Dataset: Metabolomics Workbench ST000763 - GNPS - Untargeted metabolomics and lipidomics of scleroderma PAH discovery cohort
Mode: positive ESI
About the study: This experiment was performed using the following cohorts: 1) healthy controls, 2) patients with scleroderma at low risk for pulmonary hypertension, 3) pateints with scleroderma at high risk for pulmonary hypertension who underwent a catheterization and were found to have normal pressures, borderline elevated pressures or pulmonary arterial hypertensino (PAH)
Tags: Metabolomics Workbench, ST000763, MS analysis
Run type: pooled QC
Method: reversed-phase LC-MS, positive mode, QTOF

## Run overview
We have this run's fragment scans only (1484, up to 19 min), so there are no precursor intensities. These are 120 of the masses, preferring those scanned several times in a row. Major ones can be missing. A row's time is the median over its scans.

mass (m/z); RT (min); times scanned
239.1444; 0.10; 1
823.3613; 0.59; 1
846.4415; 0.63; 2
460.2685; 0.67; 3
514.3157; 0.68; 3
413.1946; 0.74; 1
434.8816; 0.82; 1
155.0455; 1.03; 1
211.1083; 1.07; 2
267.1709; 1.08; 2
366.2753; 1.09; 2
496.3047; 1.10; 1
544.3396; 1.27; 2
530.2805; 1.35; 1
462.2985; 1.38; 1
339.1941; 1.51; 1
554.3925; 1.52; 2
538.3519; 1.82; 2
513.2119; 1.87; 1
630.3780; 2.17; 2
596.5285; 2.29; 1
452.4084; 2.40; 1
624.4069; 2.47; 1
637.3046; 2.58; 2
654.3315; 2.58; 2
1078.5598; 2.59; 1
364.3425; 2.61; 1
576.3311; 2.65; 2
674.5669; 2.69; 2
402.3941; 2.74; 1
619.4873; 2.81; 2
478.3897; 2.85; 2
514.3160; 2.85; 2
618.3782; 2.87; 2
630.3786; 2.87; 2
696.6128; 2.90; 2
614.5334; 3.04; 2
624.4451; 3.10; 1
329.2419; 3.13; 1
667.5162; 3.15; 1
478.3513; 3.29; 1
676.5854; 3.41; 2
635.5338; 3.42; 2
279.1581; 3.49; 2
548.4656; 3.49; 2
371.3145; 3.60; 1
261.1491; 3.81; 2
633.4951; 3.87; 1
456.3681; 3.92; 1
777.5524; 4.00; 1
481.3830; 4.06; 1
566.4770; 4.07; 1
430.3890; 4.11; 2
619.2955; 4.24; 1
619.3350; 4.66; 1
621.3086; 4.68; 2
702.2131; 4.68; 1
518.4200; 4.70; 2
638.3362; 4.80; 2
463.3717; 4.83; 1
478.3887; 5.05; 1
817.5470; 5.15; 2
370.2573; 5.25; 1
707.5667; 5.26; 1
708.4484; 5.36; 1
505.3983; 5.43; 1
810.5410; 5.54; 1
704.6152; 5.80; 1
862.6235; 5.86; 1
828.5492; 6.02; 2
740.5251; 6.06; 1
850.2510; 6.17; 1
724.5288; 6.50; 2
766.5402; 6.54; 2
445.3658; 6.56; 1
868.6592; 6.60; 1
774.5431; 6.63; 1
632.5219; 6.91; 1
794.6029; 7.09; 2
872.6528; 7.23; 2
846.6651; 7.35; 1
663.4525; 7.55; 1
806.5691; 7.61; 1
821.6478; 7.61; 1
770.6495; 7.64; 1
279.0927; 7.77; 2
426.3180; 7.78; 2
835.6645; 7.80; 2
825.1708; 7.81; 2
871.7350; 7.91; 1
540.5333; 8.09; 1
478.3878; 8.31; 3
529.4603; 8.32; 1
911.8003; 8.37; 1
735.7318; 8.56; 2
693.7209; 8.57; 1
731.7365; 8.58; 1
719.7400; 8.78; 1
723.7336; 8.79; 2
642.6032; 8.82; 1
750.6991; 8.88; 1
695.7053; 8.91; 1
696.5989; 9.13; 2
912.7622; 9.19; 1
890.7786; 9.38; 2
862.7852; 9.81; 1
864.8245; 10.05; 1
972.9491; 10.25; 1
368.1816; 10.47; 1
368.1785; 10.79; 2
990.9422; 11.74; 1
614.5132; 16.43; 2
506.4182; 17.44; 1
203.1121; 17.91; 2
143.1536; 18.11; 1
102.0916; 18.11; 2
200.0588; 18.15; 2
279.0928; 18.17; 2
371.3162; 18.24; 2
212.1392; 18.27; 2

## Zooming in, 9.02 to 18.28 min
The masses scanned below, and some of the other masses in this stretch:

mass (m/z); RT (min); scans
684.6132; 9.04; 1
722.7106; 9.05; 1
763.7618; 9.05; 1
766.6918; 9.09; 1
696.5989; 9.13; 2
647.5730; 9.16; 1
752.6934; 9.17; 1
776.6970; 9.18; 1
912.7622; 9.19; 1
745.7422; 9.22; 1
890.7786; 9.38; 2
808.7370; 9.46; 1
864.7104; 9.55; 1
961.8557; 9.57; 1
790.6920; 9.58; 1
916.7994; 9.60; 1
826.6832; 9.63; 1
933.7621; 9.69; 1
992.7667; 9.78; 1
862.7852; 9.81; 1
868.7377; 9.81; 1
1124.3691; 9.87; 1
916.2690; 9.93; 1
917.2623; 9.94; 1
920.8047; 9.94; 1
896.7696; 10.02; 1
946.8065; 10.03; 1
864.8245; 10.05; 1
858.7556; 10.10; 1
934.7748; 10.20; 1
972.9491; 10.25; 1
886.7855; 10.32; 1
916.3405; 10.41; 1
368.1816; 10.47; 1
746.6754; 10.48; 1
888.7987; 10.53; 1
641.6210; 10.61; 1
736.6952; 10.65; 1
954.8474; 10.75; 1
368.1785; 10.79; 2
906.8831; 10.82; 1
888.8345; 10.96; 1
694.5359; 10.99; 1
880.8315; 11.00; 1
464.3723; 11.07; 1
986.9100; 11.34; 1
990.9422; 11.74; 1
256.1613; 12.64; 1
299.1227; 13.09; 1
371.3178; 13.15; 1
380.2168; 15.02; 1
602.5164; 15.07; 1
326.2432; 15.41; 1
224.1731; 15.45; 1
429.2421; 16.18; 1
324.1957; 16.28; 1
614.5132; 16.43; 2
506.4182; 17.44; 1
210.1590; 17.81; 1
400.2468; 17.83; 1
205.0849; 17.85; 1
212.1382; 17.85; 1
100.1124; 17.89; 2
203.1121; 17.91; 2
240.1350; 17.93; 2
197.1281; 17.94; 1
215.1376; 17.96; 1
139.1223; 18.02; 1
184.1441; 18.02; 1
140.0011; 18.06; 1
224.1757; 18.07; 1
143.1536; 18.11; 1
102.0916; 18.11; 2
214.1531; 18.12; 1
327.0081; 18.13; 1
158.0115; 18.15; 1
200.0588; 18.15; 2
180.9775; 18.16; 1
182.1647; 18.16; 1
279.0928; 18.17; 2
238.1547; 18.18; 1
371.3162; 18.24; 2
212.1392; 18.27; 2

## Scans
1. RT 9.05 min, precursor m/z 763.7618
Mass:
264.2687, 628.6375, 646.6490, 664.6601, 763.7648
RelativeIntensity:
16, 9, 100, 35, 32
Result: Likely formula C49H95NO3 ([M+NH4]+, ion C49H99N2O3+).
Peak formulas, by exact mass:
  763.7648 C49H99N2O3+ (precursor)
  664.6601 C43H86NO3+ loss of C6H13N
  646.6490 C43H84NO2+ loss of C6H15NO
  264.2687 C18H34N+

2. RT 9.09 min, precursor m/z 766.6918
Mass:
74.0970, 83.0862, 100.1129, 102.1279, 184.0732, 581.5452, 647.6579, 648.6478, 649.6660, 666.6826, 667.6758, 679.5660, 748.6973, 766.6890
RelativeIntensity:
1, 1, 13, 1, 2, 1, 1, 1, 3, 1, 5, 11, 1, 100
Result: Fragments with one fitting formula: 102.1279 C6H16N+, 100.1129 C6H14N+, 83.0862 C6H11+, 74.0970 C4H12N+. No formula scored well. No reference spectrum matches.

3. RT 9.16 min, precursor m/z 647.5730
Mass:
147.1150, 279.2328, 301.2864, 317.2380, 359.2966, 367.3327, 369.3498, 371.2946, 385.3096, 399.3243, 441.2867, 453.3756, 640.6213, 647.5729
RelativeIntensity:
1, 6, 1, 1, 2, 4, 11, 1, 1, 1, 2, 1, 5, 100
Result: Tentatively the lipid CE 18:3 (C45H74O2, [M+H]+).
Peak formulas, by exact mass:
  647.5729 C45H75O2+ (precursor)
  453.3756 C31H49O2+ loss of C14H26
  399.3243 C27H43O2+
  385.3096 C26H41O2+
  371.2946 C25H39O2+
  369.3498 C27H45+
  359.2966 C24H39O2+
  279.2328 C18H31O2+

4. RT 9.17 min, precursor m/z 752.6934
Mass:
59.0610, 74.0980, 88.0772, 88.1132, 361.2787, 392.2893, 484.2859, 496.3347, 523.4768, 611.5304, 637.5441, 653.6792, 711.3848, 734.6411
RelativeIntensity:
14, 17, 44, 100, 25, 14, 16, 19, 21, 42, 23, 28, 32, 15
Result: Fragments with one fitting formula: 88.1132 C5H14N+, 59.0610 C2H7N2+. No formula scored well. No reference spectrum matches.

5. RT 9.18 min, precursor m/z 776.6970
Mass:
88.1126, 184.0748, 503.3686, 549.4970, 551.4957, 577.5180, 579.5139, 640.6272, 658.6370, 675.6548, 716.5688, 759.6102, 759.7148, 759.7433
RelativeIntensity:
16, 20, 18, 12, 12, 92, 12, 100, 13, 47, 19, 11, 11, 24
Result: Fragments with one fitting formula: 88.1126 C5H14N+. No formula scored well. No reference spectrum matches.

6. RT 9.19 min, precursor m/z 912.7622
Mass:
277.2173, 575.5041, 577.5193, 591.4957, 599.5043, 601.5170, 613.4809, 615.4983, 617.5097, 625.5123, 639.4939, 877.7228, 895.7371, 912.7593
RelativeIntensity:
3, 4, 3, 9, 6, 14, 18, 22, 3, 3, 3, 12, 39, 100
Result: Ion formula probably C57H102NO7+.
Peak formulas, by exact mass:
  912.7593 C57H102NO7+ (precursor)
  895.7371 C57H99O7+ loss of NH3
  877.7228 C57H97O6+ loss of H2O + NH3
  639.4939 C41H67O5+
  617.5097 C39H69O5+
  615.4983 C39H67O5+
  613.4809 C39H65O5+
  601.5170 C39H69O4+
  599.5043 C39H67O4+
  591.4957 C37H67O5+
  577.5193 C37H69O4+
  575.5041 C37H67O4+
  277.2173 C18H29O2+

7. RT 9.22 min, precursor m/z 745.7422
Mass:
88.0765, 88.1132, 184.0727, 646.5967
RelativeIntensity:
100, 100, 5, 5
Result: Fragments with one fitting formula: 88.1132 C5H14N+, 88.0765 C4H10NO+. No formula scored well. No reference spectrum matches.

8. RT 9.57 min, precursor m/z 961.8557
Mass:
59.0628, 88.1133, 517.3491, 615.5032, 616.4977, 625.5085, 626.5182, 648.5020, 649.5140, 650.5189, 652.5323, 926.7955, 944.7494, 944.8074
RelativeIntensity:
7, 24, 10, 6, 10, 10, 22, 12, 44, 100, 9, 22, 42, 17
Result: Ion formula probably C59H113N2O7+. Another ion of the same compound would help confirm this.
Peak formulas, by exact mass:
  650.5189 C38H70N2O6+•
  649.5140 C38H69N2O6+

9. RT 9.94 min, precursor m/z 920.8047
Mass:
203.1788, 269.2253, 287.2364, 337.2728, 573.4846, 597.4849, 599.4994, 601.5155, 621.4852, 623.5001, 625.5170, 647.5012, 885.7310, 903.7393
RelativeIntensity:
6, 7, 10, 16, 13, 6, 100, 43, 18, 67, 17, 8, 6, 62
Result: Ion formula probably C60H106NO5+. Another ion of the same compound would help confirm this.
Peak formulas, by exact mass:
  625.5170 C41H69O4+
  623.5001 C41H67O4+
  621.4852 C41H65O4+
  601.5155 C39H69O4+
  599.4994 C39H67O4+
  597.4849 C39H65O4+
  573.4846 C37H65O4+
  337.2728 C21H37O3+
  287.2364 C20H31O+
  269.2253 C20H29+
  203.1788 C15H23+

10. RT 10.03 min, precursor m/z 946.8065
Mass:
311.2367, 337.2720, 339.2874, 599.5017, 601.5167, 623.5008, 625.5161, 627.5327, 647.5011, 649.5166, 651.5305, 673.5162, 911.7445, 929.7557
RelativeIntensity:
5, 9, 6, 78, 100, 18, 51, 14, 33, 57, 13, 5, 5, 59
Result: Ion formula probably C56H109NNaO8+. Another ion of the same compound would help confirm this.

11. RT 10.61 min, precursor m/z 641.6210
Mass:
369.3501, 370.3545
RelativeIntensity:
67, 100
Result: Candidate ion formulas, none certain: C42H82NaO2+ 0.10. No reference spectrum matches.

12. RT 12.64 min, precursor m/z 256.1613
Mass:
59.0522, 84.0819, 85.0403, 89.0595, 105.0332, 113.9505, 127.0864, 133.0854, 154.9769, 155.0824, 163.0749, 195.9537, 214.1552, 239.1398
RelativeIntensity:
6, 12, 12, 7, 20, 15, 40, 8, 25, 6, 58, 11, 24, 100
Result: Fragments with one fitting formula: 89.0595 C4H9O2+. No formula scored well. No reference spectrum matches.

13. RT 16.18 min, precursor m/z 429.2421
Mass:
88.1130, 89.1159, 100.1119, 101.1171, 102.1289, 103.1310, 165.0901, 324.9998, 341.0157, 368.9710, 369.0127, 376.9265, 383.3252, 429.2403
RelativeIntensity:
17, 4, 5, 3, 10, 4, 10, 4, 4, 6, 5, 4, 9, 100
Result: Fragments with one fitting formula: 100.1119 C6H14N+, 88.1130 C5H14N+. No formula scored well. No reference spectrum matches.

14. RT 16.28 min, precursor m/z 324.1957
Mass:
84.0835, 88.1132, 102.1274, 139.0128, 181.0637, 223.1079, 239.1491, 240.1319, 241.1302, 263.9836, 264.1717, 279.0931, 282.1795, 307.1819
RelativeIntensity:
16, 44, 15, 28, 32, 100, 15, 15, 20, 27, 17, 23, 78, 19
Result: Fragments with one fitting formula: 102.1274 C6H16N+, 88.1132 C5H14N+. No formula scored well. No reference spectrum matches.

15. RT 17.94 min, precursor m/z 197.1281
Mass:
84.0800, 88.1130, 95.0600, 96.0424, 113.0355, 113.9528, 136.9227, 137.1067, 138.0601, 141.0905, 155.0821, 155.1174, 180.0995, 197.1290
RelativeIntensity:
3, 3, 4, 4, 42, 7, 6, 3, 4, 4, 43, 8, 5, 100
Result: Likely formula C10H16N2O2 ([M+H]+, ion C10H17N2O2+). A better scan would help confirm this.
Peak formulas, by exact mass:
  197.1290 C10H17N2O2+ (precursor)
  155.1174 C8H15N2O+ loss of C2H2O
  155.0821 C7H11N2O2+ loss of C3H6
  141.0905 C8H13O2+ loss of C2H4N2
  137.1067 C8H13N2+ loss of C2H4O2
  113.0355 C4H5N2O2+ loss of C6H12
  95.0600 C5H7N2+ loss of C5H10O2
  88.1130 C5H14N+ loss of C5H3NO2
  84.0800 C5H10N+ loss of C5H7NO2

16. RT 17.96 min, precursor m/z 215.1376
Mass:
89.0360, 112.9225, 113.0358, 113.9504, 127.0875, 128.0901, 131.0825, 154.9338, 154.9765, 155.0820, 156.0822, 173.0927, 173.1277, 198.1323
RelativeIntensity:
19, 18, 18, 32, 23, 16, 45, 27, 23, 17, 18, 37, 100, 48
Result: Losses from the precursor: C2H2O to 173.1277. No formula scored well. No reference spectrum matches.

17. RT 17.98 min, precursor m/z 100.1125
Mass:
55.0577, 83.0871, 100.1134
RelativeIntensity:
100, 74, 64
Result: Ion formula C6H14N+; adduct and structure open.

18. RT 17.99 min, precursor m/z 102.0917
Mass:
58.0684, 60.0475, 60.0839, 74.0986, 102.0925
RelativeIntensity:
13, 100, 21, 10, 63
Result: Ion formula probably C5H12NO+.

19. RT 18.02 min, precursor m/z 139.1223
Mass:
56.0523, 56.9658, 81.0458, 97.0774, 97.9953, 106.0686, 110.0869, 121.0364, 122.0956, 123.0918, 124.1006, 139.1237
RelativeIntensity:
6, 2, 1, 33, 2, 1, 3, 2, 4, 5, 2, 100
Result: Ion formula probably C8H15N2+. This spectrum alone may not be enough to confirm it.

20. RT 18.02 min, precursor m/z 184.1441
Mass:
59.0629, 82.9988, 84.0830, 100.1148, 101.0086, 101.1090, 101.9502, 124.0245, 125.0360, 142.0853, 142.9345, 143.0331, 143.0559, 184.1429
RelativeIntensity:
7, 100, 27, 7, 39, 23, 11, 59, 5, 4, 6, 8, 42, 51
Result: Ion formula probably C9H18N3O+. Another ion of the same compound would help confirm this. Some main peaks are unassigned, so the spectrum may be mixed.

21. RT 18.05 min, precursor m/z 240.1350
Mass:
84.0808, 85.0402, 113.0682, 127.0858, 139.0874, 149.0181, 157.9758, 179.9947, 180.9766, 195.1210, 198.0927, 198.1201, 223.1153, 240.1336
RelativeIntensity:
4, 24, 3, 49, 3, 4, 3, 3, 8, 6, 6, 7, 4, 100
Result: Fragments with one fitting formula: 139.0874 C7H11N2O+, 85.0402 C3H5N2O+, 84.0808 C5H10N+. No formula scored well. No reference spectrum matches.

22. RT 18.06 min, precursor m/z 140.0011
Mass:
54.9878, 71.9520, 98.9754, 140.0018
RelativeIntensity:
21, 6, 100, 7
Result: Reads as inorganic or metal-containing ion.

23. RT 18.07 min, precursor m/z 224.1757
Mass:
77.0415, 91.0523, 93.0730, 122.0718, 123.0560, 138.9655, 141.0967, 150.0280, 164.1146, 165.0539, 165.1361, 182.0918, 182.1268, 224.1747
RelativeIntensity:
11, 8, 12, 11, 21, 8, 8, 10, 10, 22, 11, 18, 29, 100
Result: No formula scored well. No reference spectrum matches.

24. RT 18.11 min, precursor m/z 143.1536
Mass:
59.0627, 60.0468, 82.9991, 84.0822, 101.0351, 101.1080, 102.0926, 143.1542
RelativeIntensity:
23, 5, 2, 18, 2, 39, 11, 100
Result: Ion formula probably C8H19N2+. This spectrum alone may not be enough to confirm it.

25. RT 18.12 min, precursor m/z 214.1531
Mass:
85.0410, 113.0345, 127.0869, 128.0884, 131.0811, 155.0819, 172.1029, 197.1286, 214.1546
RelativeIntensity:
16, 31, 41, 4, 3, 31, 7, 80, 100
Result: Ion formula probably C10H20N3O2+.
Peak formulas, by exact mass:
  214.1546 C10H20N3O2+ (precursor)
  197.1286 C10H17N2O2+ loss of NH3
  155.0819 C7H11N2O2+ loss of C3H9N
  131.0811 C5H11N2O2+ loss of C5H9N
  127.0869 C6H11N2O+ loss of C4H9NO
  113.0345 C4H5N2O2+ loss of C6H15N

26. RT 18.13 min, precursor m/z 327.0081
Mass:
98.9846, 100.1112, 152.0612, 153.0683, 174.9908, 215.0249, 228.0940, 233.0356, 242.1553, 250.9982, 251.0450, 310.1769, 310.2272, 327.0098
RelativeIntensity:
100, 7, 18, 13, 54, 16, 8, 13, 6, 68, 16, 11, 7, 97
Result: Likely formula C9H18Cl3O4P ([M+H]+, ion C9H19Cl3O4P+).

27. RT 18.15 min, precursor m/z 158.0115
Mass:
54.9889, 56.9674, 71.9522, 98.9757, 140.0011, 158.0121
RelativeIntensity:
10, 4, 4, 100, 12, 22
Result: Reads as inorganic or metal-containing ion.

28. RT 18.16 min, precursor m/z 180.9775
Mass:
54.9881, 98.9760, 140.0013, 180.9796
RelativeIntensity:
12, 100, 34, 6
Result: Reads as inorganic or metal-containing ion.

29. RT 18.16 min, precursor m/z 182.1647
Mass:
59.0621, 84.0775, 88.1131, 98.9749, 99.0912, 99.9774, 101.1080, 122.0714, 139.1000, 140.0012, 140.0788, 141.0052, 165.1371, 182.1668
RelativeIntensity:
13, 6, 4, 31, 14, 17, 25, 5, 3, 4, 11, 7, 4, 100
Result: Losses from the precursor: NH3 to 165.1371. Fragments with one fitting formula: 101.1080 C5H13N2+, 99.0912 C5H11N2+, 88.1131 C5H14N+. No formula scored well. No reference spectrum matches.

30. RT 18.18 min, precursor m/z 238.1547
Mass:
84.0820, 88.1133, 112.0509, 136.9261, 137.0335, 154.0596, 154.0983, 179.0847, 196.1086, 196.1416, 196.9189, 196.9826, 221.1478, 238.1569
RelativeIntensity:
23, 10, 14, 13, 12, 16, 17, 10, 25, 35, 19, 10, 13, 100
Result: Ion formula probably C12H20N3O2+. Another ion of the same compound would help confirm this.

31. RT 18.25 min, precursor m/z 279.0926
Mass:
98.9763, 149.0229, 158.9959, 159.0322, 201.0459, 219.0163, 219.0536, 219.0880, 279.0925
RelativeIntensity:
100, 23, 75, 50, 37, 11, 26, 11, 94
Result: Ion formula C18H16OP+; adduct and structure open. Some main peaks are unassigned, so the spectrum may be mixed.

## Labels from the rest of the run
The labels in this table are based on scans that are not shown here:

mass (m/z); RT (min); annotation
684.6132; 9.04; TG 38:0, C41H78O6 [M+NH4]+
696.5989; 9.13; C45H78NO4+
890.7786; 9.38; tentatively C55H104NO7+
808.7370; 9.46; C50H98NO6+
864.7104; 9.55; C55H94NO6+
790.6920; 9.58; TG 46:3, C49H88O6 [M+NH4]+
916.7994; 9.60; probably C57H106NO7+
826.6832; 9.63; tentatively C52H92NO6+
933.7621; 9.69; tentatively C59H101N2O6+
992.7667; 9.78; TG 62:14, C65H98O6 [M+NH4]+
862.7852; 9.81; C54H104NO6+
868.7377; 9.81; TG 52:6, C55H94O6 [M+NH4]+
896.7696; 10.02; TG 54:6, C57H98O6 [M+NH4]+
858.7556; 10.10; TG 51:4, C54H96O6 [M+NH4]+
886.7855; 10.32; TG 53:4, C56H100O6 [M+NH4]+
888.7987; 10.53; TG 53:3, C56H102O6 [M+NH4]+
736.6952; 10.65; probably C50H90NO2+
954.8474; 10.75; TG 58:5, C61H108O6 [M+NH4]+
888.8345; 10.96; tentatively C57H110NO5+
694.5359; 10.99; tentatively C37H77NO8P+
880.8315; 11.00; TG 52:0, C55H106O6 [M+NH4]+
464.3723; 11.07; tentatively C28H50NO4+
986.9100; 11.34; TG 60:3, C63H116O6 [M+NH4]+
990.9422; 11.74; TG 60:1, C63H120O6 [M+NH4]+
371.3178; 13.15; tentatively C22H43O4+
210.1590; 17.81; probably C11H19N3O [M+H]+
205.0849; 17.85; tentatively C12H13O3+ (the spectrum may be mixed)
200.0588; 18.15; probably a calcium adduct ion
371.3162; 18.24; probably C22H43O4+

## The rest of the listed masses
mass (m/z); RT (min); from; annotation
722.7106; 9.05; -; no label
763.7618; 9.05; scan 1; probably C49H95NO3 [M+NH4]+
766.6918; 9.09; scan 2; no label
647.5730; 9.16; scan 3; tentatively CE 18:3, C45H74O2 [M+H]+
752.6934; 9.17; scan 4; no label
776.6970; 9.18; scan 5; no label
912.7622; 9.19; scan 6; tentatively C57H102NO7+
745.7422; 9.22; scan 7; no label
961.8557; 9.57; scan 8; tentatively C59H113N2O7+
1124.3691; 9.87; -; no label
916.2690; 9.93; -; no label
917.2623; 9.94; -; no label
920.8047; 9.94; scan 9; tentatively C60H106NO5+
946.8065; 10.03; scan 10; tentatively C56H109NNaO8+
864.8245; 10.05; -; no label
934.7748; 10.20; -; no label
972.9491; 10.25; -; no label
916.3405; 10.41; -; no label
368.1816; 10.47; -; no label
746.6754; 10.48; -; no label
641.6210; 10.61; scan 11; no label
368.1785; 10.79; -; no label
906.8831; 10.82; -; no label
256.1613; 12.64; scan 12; no label
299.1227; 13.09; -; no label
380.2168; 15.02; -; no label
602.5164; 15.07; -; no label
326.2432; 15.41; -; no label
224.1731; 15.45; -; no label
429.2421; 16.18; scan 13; no label
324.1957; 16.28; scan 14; no label
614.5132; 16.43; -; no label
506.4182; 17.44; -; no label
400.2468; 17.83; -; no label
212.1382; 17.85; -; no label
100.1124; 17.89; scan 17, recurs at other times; probably C6H14N+ (perhaps background, or a peak's tail)
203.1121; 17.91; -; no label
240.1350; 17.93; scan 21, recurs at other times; no label (perhaps background, or a peak's tail)
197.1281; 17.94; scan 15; probably C10H16N2O2 [M+H]+
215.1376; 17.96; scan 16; no label
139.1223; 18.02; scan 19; tentatively C8H15N2+
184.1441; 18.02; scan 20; tentatively C9H18N3O+ (the spectrum may be mixed)
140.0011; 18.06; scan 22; probably an inorganic or metal-containing ion
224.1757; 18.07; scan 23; no label
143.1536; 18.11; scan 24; tentatively C8H19N2+
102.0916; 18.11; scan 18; tentatively C5H12NO+
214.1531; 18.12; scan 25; tentatively C10H20N3O2+
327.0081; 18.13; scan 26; probably C9H18Cl3O4P [M+H]+
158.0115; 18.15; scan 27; probably an inorganic or metal-containing ion
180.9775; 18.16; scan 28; probably an inorganic or metal-containing ion
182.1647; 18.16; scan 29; no label
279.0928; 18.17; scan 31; probably C18H16OP+ (the spectrum may be mixed)
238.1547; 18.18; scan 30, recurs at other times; tentatively C12H20N3O2+ (perhaps background, or a peak's tail)
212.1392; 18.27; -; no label